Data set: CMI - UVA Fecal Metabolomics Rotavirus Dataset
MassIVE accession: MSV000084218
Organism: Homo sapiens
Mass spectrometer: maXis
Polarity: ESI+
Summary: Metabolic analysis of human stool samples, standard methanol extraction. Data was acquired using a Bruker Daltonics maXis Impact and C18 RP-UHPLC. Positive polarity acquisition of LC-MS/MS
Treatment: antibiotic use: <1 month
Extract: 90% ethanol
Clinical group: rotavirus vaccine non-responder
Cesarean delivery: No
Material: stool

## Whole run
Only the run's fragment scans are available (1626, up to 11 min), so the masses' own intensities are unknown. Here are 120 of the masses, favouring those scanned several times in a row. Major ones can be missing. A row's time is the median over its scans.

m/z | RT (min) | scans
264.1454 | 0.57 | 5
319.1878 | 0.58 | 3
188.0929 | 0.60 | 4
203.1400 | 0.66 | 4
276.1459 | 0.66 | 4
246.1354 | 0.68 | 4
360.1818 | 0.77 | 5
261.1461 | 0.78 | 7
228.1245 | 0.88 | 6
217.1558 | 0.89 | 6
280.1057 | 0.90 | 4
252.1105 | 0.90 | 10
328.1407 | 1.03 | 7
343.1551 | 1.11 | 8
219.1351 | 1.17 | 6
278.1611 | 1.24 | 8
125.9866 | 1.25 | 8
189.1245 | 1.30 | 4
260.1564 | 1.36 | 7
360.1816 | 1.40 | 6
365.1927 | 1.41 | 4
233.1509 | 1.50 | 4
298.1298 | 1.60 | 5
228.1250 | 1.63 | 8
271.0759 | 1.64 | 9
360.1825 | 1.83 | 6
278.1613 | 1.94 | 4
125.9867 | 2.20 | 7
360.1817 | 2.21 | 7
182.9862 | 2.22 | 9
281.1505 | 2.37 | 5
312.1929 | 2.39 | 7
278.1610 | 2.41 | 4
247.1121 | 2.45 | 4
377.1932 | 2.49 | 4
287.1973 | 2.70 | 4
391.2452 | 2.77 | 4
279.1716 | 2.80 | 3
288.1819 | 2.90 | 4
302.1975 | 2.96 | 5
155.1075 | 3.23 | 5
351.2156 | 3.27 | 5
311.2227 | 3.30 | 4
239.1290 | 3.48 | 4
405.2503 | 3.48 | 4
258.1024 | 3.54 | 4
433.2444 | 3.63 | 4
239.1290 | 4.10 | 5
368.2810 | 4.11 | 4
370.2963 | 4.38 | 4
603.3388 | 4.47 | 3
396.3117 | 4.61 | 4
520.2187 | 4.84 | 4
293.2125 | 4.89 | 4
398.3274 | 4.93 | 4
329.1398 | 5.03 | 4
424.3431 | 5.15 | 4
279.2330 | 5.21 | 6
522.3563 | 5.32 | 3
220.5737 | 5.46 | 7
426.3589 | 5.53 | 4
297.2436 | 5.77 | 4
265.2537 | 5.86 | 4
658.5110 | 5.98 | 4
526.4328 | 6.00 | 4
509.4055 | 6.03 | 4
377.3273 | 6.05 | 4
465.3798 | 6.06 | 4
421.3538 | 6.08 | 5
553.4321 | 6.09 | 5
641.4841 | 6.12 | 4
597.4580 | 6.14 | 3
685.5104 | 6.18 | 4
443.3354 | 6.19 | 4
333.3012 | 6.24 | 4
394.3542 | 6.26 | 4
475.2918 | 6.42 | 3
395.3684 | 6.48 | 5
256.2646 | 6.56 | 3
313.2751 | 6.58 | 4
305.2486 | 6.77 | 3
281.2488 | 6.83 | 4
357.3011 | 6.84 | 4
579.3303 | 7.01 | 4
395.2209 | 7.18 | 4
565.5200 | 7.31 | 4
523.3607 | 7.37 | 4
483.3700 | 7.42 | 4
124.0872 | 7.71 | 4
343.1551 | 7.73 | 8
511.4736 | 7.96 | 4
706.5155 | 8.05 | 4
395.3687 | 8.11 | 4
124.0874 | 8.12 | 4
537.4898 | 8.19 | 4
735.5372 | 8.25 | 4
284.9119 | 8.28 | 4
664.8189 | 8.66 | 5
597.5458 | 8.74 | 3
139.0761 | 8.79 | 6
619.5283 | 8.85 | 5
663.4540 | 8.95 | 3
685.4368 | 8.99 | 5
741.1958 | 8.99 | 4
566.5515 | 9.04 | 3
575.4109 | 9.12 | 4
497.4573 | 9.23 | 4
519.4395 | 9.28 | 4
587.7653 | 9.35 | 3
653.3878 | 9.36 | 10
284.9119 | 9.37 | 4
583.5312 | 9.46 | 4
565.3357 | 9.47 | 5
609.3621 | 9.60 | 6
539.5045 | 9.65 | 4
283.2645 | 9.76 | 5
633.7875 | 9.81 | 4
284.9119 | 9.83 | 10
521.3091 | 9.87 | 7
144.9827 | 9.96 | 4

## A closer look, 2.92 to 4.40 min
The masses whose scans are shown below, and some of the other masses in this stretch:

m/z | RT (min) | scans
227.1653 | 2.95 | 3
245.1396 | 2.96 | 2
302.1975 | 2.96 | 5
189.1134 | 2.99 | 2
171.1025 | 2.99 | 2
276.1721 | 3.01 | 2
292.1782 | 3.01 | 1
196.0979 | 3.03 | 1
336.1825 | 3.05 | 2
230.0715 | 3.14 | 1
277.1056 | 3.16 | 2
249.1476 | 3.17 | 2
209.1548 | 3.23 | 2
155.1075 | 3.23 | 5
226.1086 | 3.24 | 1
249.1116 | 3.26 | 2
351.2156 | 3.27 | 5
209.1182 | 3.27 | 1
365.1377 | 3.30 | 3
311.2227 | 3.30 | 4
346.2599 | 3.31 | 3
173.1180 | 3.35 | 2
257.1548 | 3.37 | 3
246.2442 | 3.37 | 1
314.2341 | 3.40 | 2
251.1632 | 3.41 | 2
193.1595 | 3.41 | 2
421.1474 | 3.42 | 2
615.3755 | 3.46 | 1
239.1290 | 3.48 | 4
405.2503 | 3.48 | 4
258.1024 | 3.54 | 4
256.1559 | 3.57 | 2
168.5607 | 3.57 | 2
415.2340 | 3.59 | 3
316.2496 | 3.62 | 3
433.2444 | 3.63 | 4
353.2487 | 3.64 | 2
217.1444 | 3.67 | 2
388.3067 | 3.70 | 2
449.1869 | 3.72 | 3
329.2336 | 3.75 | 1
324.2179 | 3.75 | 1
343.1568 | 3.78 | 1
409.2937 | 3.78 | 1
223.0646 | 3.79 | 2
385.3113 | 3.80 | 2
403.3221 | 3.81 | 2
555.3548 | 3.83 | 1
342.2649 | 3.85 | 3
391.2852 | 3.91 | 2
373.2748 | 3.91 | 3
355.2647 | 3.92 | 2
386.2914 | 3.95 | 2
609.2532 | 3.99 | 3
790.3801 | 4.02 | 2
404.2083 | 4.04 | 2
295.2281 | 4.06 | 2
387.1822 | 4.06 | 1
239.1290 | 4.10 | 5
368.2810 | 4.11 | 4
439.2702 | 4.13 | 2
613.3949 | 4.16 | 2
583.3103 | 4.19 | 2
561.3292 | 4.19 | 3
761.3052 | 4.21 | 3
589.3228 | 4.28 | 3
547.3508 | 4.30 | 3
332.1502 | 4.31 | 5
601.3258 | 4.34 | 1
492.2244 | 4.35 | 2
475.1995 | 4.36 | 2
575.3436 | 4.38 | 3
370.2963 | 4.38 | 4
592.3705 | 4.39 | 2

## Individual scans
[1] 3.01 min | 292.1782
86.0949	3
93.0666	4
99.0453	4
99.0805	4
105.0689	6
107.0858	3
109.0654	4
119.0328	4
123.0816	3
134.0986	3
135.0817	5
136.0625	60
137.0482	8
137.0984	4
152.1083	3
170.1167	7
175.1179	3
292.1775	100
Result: Fragments with one fitting formula: 99.0453 C5H7O2+.

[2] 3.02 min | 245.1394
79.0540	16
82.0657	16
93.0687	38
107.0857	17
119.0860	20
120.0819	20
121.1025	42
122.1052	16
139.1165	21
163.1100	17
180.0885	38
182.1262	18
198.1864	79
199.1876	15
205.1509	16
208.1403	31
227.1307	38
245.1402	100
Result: Fragments with one fitting formula: 120.0819 C8H10N+, 107.0857 C8H11+, 82.0657 C5H8N+, 79.0540 C6H7+. Commonly read as 120.0819 (phenylalanine immonium), though other structures fit.

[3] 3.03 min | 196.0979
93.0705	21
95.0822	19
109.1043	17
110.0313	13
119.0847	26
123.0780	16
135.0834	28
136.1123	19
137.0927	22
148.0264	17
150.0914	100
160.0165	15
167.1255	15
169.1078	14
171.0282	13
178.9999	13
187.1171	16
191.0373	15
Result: Ion formula C10H14NO3+; adduct and structure open. Some main peaks are unassigned, so the spectrum may be mixed.

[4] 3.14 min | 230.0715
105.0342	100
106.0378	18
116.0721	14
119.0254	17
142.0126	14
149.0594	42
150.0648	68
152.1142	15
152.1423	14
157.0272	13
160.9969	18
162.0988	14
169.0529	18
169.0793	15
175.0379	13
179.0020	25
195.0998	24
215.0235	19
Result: Not annotated.

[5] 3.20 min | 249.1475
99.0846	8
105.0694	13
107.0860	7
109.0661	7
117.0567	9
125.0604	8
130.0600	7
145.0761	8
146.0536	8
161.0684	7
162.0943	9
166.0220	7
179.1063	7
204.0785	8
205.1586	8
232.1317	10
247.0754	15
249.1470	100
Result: Best ion formula, uncertain: C13H22NaO3+.

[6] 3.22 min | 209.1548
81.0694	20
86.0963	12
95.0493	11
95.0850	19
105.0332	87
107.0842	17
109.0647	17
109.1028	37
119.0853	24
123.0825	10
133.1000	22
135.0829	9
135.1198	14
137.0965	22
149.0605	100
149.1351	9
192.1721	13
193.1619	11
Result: Fragments with one fitting formula: 119.0853 C9H11+, 95.0850 C7H11+, 81.0694 C6H9+.

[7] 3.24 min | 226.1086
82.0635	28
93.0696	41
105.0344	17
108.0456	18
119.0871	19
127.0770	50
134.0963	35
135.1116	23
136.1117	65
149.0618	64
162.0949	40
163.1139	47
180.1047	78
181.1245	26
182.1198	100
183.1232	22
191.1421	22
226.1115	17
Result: Best ion formula, uncertain: C11H16NO4+.

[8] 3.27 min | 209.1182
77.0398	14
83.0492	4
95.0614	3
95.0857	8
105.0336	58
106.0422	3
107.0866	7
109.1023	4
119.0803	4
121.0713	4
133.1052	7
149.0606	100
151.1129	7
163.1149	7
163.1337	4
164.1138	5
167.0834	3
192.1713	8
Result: Ion C12H17O3+, likely [M+H]+ of C12H16O3; structure open. (p = 0.84).
Annotated peaks: 83.0492 = C5H7O+; 95.0857 = C7H11+; 105.0336 = C7H5O+; 107.0866 = C8H11+; 109.1023 = C8H13+; 149.0606 = C9H9O2+ (C3H8O lost); 151.1129 = C10H15O+ (C2H2O2 lost)
Candidates for C12H16O3 [M+H]+, with the chance of each: 2-propan-2-yloxyethyl benzoate, CC(C)OCCOC(=O)c1ccccc1 33%; 2-propoxyethyl benzoate, CCCOCCOC(=O)c1ccccc1 17%; not listed 50%

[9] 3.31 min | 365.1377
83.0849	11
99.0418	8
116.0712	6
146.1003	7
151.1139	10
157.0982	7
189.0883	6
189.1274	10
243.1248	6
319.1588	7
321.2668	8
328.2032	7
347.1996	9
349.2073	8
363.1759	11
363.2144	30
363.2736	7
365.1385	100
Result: Fragments with one fitting formula: 116.0712 C5H10NO2+, 83.0849 C6H11+.

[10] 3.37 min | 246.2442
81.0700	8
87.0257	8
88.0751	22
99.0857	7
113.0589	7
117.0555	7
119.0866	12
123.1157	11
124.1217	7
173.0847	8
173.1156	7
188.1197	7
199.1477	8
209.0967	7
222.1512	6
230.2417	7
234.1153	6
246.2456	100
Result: Fragments with one fitting formula: 88.0751 C4H10NO+.

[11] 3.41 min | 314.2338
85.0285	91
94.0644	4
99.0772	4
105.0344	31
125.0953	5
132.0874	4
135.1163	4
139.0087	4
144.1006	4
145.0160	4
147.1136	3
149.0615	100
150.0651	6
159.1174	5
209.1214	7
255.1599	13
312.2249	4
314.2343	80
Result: Ion formula C17H32NO4+; adduct and structure open. A better scan would help confirm this. (p = 0.94).
Annotated peaks: 85.0285 = C4H5O2+; 94.0644 = C6H8N+; 105.0344 = C7H5O+; 159.1174 = C12H15+; 255.1599 = C14H23O4+ (C3H9N lost); 314.2343 = precursor

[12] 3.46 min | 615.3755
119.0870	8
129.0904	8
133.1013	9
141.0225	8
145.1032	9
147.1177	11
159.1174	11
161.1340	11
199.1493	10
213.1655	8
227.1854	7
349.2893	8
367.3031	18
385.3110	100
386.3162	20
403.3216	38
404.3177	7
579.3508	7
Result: Best ion formula, uncertain: C32H55O11+. (p = 0.64).
Annotated peaks: 129.0904 = C7H13O2+; 133.1013 = C10H13+; 147.1177 = C11H15+; 159.1174 = C12H15+; 199.1493 = C15H19+; 213.1655 = C16H21+; 385.3110 = C26H41O2+; 403.3216 = C26H43O3+; 579.3508 = C32H51O9+ (2 H2O lost)

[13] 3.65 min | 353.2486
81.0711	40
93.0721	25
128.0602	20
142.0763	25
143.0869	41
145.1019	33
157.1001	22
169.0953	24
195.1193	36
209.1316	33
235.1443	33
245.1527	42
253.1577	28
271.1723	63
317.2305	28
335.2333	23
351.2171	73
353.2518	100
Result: Fragments with one fitting formula: 145.1019 C11H13+.

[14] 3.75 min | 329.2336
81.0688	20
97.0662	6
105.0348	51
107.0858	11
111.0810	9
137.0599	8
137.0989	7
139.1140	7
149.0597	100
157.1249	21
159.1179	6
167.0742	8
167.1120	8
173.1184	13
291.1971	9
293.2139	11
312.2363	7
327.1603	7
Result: Best ion formula, uncertain: C18H33O5+. (p = 0.66).
Annotated peaks: 107.0858 = C8H11+; 111.0810 = C7H11O+; 137.0599 = C8H9O2+; 149.0597 = C9H9O2+; 159.1179 = C12H15+; 173.1184 = C9H17O3+
Candidates for C18H32O5 [M+H]+, with the chance of each: CCCCCC1CCCCCC(O)CC(O)C(O)C=CC(=O)O1 19%; not listed 81%

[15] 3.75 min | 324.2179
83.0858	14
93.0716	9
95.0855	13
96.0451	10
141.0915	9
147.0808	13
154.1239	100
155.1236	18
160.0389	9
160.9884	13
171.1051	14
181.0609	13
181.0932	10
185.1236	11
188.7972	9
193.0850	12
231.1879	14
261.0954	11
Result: Best ion formula, uncertain: C18H30NO4+. (p = 0.59).
Annotated peaks: 83.0858 = C6H11+; 95.0855 = C7H11+; 96.0451 = C5H6NO+; 141.0915 = C8H13O2+; 147.0808 = C10H11O+; 154.1239 = C9H16NO+; 160.0389 = C9H6NO2+; 171.1051 = C12H13N+•

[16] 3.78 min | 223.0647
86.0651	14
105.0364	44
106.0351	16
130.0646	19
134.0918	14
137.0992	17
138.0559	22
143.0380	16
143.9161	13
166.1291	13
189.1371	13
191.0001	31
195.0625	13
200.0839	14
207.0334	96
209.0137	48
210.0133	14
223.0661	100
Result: Fragments with one fitting formula: 130.0646 C9H8N+. Commonly read as 130.0646 (indole methylene), though other structures fit.

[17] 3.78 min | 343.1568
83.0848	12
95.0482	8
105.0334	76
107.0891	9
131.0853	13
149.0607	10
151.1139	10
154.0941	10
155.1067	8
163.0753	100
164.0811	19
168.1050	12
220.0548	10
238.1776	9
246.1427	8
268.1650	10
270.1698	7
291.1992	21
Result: Tentatively Di(propylene glycol) dibenzoate, CC(COCC(C)OC(=O)c1ccccc1)OC(=O)c1ccccc1 or a related isomer (C20H22O5, [M+H]+). (p = 0.65).
Annotated peaks: 83.0848 = C6H11+; 105.0334 = C7H5O+; 131.0853 = C10H11+; 149.0607 = C9H9O2+; 155.1067 = C9H15O2+; 163.0753 = C10H11O2+
Candidates for C20H22O5 [M+H]+, with the chance of each: Di(propylene glycol) dibenzoate, CC(COCC(C)OC(=O)c1ccccc1)OC(=O)c1ccccc1 43%; 2-(2-benzoyloxypropoxy)propyl benzoate, CC(COC(=O)c1ccccc1)OCC(C)OC(=O)c1ccccc1 7%; 3-(3-benzoyloxypropoxy)propyl benzoate, O=C(OCCCOCCCOC(=O)c1ccccc1)c1ccccc1 6%; 3-(2-benzoyloxypropoxy)propyl benzoate, CC(COCCCOC(=O)c1ccccc1)OC(=O)c1ccccc1 3%; not listed 41%

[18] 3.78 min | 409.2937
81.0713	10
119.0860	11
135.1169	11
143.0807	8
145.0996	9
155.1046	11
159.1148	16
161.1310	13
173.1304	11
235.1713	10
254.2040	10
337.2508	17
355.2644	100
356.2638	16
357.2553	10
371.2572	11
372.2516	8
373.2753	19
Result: Ion formula C24H41O5+; adduct and structure open. A better scan would help confirm this. (p = 0.97).
Annotated peaks: 119.0860 = C9H11+; 135.1169 = C10H15+; 355.2644 = C24H35O2+ (3 H2O lost); 373.2753 = C24H37O3+ (2 H2O lost)
Candidates for C24H40O5 [M+H]+, with the chance of each: Muricholic acid, CC(CCC(=O)O)C1CCC2C3C(O)C(O)C4CC(O)CCC4(C)C3CCC12C 9%; 1,3,12-Trihydroxycholan-24-oic acid, CC(CCC(=O)O)C1CCC2C3CCC4CC(O)CC(O)C4(C)C3CC(O)C12C 5%; cholic acid, CC(CCC(=O)O)C1CCC2C3C(O)CC4CC(O)CCC4(C)C3CC(O)C12C 4%; not listed 82%

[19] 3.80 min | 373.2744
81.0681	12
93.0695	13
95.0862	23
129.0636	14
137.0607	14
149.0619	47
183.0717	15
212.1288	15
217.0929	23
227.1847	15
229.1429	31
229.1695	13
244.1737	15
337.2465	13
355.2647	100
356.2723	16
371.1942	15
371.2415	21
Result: Best ion formula, uncertain: C24H37O3+. Some main peaks are unassigned, so the spectrum may be mixed.

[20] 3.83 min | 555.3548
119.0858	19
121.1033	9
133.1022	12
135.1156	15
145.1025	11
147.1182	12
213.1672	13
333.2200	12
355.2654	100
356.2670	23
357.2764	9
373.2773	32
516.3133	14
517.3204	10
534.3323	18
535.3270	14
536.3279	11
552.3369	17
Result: Fragments with one fitting formula: 133.1022 C10H13+, 119.0858 C9H11+.

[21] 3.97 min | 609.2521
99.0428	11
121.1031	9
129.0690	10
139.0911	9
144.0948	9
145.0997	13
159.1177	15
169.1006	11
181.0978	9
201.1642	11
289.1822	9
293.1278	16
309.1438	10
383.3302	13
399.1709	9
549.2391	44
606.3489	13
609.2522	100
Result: Fragments with one fitting formula: 159.1177 C12H15+.

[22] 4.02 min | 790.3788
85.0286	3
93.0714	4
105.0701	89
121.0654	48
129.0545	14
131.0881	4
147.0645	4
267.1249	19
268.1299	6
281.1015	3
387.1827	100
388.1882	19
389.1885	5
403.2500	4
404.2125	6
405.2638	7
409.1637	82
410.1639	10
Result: Fragments with one fitting formula: 121.0654 C8H9O+, 105.0701 C8H9+.

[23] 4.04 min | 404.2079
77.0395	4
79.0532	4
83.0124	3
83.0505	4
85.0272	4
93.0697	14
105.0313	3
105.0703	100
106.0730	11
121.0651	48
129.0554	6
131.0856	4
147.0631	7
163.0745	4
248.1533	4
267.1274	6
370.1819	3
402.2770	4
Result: Ion C22H30NO6+, likely [M+NH4]+ of C22H26O6; structure open. (p = 0.88).
Annotated peaks: 93.0697 = C7H9+; 105.0703 = C8H9+; 121.0651 = C8H9O+; 129.0554 = C6H9O3+
Candidates for C22H26O6 [M+NH4]+, with the chance of each: Cc1ccc(C2OC3COC(c4ccc(C)cc4)OC3C(C(O)CO)O2)cc1 33%; Cc1ccccc1C1OC2COC(c3ccccc3C)OC2C(C(O)CO)O1 8%; Cc1ccc(C2OCC(C(O)C(O)C3COC(c4ccc(C)cc4)O3)O2)cc1 8%; Cc1ccc(C2OCC(C3OC(c4ccc(C)cc4)OC3C(O)CO)O2)cc1 5%; not listed 46%

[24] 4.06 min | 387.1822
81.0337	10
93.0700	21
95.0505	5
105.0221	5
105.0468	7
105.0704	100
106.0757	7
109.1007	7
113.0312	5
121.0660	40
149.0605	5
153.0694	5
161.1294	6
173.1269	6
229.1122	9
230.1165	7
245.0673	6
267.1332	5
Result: Elutes with scan 23, and together they fit one molecule, C22H26O6, as [M+NH4]+ there and [M+H]+ here. The ion is then C22H27O6+.
Annotated peaks: 81.0337 = C5H5O+; 93.0700 = C7H9+; 105.0704 = C8H9+; 109.1007 = C8H13+; 121.0660 = C8H9O+; 149.0605 = C9H9O2+; 153.0694 = C12H9+
Candidates for C22H26O6 [M+H]+, with the chance of each: Cc1ccc(C2OC3COC(c4ccc(C)cc4)OC3C(C(O)CO)O2)cc1 28%; Cc1cccc(C2OC3COC(c4cccc(C)c4)OC3C(C(O)CO)O2)c1 7%; Cc1ccc(C2OC3COC(c4ccccc4C)OC3C(C(O)CO)O2)cc1 4%; Cc1ccccc1C1OC2COC(c3ccccc3C)OC2C(C(O)CO)O1 3%; not listed 58%

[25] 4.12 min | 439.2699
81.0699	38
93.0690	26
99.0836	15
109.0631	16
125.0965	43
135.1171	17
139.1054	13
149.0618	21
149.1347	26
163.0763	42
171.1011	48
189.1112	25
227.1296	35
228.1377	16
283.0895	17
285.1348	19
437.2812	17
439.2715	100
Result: Best ion formula, uncertain: C24H39O7+. A better scan would help confirm this.

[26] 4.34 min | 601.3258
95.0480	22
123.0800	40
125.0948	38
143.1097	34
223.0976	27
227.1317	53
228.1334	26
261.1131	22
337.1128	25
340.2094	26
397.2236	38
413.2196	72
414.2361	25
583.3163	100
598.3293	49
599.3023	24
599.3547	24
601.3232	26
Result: Ion formula C30H49O12+; adduct and structure open. A better scan would help confirm this.

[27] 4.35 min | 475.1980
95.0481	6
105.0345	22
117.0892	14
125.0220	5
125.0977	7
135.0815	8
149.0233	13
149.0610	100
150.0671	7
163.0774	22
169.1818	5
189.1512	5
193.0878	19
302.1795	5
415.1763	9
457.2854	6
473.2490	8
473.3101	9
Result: Best ion formula, uncertain: C25H31O9+. This ion alone may not settle the call. (p = 0.67).
Annotated peaks: 105.0345 = C7H5O+; 135.0815 = C9H11O+; 149.0233 = C8H5O3+; 149.0610 = C9H9O2+; 415.1763 = C23H27O7+ (C2H4O2 lost)

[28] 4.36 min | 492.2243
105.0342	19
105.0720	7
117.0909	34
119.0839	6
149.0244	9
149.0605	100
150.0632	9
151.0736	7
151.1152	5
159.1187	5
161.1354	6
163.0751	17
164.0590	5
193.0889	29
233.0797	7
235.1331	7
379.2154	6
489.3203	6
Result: Ion formula C25H34NO9+; adduct and structure open. A better scan would help confirm this. (p = 0.96).
Annotated peaks: 105.0342 = C7H5O+; 117.0909 = C6H13O2+; 149.0244 = C8H5O3+; 149.0605 = C9H9O2+; 163.0751 = C10H11O2+; 193.0889 = C14H11N+•; 235.1331 = C14H19O3+

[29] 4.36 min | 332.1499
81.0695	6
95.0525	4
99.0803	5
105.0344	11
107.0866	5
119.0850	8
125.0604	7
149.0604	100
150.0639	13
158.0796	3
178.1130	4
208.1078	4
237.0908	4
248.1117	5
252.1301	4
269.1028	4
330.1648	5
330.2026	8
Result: Best ion formula, uncertain: C18H22NO5+. (p = 0.80).
Annotated peaks: 81.0695 = C6H9+; 99.0803 = C6H11O+; 105.0344 = C7H5O+; 107.0866 = C8H11+; 119.0850 = C9H11+; 125.0604 = C7H9O2+; 149.0604 = C9H9O2+

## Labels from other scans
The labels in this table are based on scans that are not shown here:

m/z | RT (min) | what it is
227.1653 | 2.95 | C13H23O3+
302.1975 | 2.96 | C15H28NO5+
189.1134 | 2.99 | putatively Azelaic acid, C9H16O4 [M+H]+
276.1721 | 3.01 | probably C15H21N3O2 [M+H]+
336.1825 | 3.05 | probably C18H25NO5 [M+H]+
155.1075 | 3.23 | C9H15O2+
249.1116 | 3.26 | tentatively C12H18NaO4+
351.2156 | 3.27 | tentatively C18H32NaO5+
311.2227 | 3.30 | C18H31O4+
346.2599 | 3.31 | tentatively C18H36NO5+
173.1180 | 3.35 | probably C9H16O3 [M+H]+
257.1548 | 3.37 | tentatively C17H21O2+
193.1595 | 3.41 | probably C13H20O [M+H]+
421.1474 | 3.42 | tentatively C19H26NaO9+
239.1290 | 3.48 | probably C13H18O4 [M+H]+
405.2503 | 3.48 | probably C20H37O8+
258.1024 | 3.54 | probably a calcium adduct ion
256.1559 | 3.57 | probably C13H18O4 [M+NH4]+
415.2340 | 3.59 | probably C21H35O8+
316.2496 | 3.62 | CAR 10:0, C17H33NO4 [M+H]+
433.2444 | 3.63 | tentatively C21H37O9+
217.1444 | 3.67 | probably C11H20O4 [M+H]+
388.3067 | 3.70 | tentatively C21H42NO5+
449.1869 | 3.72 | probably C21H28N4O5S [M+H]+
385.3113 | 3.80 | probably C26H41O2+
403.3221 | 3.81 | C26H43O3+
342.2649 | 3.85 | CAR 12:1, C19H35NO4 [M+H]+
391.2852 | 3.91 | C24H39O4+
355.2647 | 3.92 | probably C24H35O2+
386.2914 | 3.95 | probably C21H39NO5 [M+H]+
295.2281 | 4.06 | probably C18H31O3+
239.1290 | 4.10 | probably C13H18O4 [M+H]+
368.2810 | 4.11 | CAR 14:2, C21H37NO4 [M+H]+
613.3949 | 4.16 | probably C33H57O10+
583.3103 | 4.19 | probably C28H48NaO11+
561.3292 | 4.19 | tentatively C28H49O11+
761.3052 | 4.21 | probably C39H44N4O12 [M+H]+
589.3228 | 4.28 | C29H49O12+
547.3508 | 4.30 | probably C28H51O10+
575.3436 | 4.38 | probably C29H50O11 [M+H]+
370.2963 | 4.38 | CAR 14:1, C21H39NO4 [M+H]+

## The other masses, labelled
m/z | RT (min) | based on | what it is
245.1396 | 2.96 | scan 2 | no label
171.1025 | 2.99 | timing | probably [M+H-H2O]+ of the molecule that gives 189.1134 (putatively Azelaic acid)
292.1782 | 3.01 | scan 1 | no label
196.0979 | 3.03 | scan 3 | probably C10H14NO3+ (the spectrum may be mixed)
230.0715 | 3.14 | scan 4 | no label
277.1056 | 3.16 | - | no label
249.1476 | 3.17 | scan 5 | tentatively C13H22NaO3+
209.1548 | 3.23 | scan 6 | no label
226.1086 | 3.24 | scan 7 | tentatively C11H16NO4+
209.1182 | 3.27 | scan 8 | probably C12H16O3 [M+H]+
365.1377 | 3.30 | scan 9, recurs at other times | no label (perhaps background, or a peak's tail)
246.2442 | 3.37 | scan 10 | no label
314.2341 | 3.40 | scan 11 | probably C17H32NO4+
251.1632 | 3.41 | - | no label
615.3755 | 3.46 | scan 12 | tentatively C32H55O11+
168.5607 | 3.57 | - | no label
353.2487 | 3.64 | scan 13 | no label
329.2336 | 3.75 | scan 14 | tentatively C18H33O5+
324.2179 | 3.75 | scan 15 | tentatively C18H30NO4+
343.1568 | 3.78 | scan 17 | tentatively Di(propylene glycol) dibenzoate or an isomer, C20H22O5 [M+H]+, usually a lab contaminant
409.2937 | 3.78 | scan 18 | probably C24H41O5+
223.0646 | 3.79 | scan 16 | no label
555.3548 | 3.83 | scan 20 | no label
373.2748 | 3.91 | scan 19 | tentatively C24H37O3+ (the spectrum may be mixed)
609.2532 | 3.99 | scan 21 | no label
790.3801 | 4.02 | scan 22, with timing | probably [2M+NH4]+ of the molecule that gives 387.1822 (C22H26O6)
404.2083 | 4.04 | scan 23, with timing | probably [M+NH4]+ of the molecule that gives 387.1822 (C22H26O6)
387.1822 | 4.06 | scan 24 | probably C22H26O6 [M+H]+
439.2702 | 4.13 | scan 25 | tentatively C24H39O7+
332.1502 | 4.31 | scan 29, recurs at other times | tentatively C18H22NO5+ (perhaps background, or a peak's tail)
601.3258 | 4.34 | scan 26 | probably C30H49O12+
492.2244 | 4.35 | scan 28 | probably C25H34NO9+
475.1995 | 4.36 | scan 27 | tentatively C25H31O9+
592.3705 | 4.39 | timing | probably [M+NH4]+ of the molecule that gives 575.3436 (C29H50O11)

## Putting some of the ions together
- At 2.99 min, 2 masses probably come from one molecule, putatively Azelaic acid (C9H16O4): 189.1134 [M+H]+ and 171.1025 [M+H-H2O]+.
- At 4.06 min, 3 masses probably come from one molecule, C22H26O6: 387.1822 [M+H]+, 404.2083 [M+NH4]+ and 790.3801 [2M+NH4]+.
- At 4.38 min, 2 masses probably come from one molecule, C29H50O11: 575.3436 [M+H]+ and 592.3705 [M+NH4]+.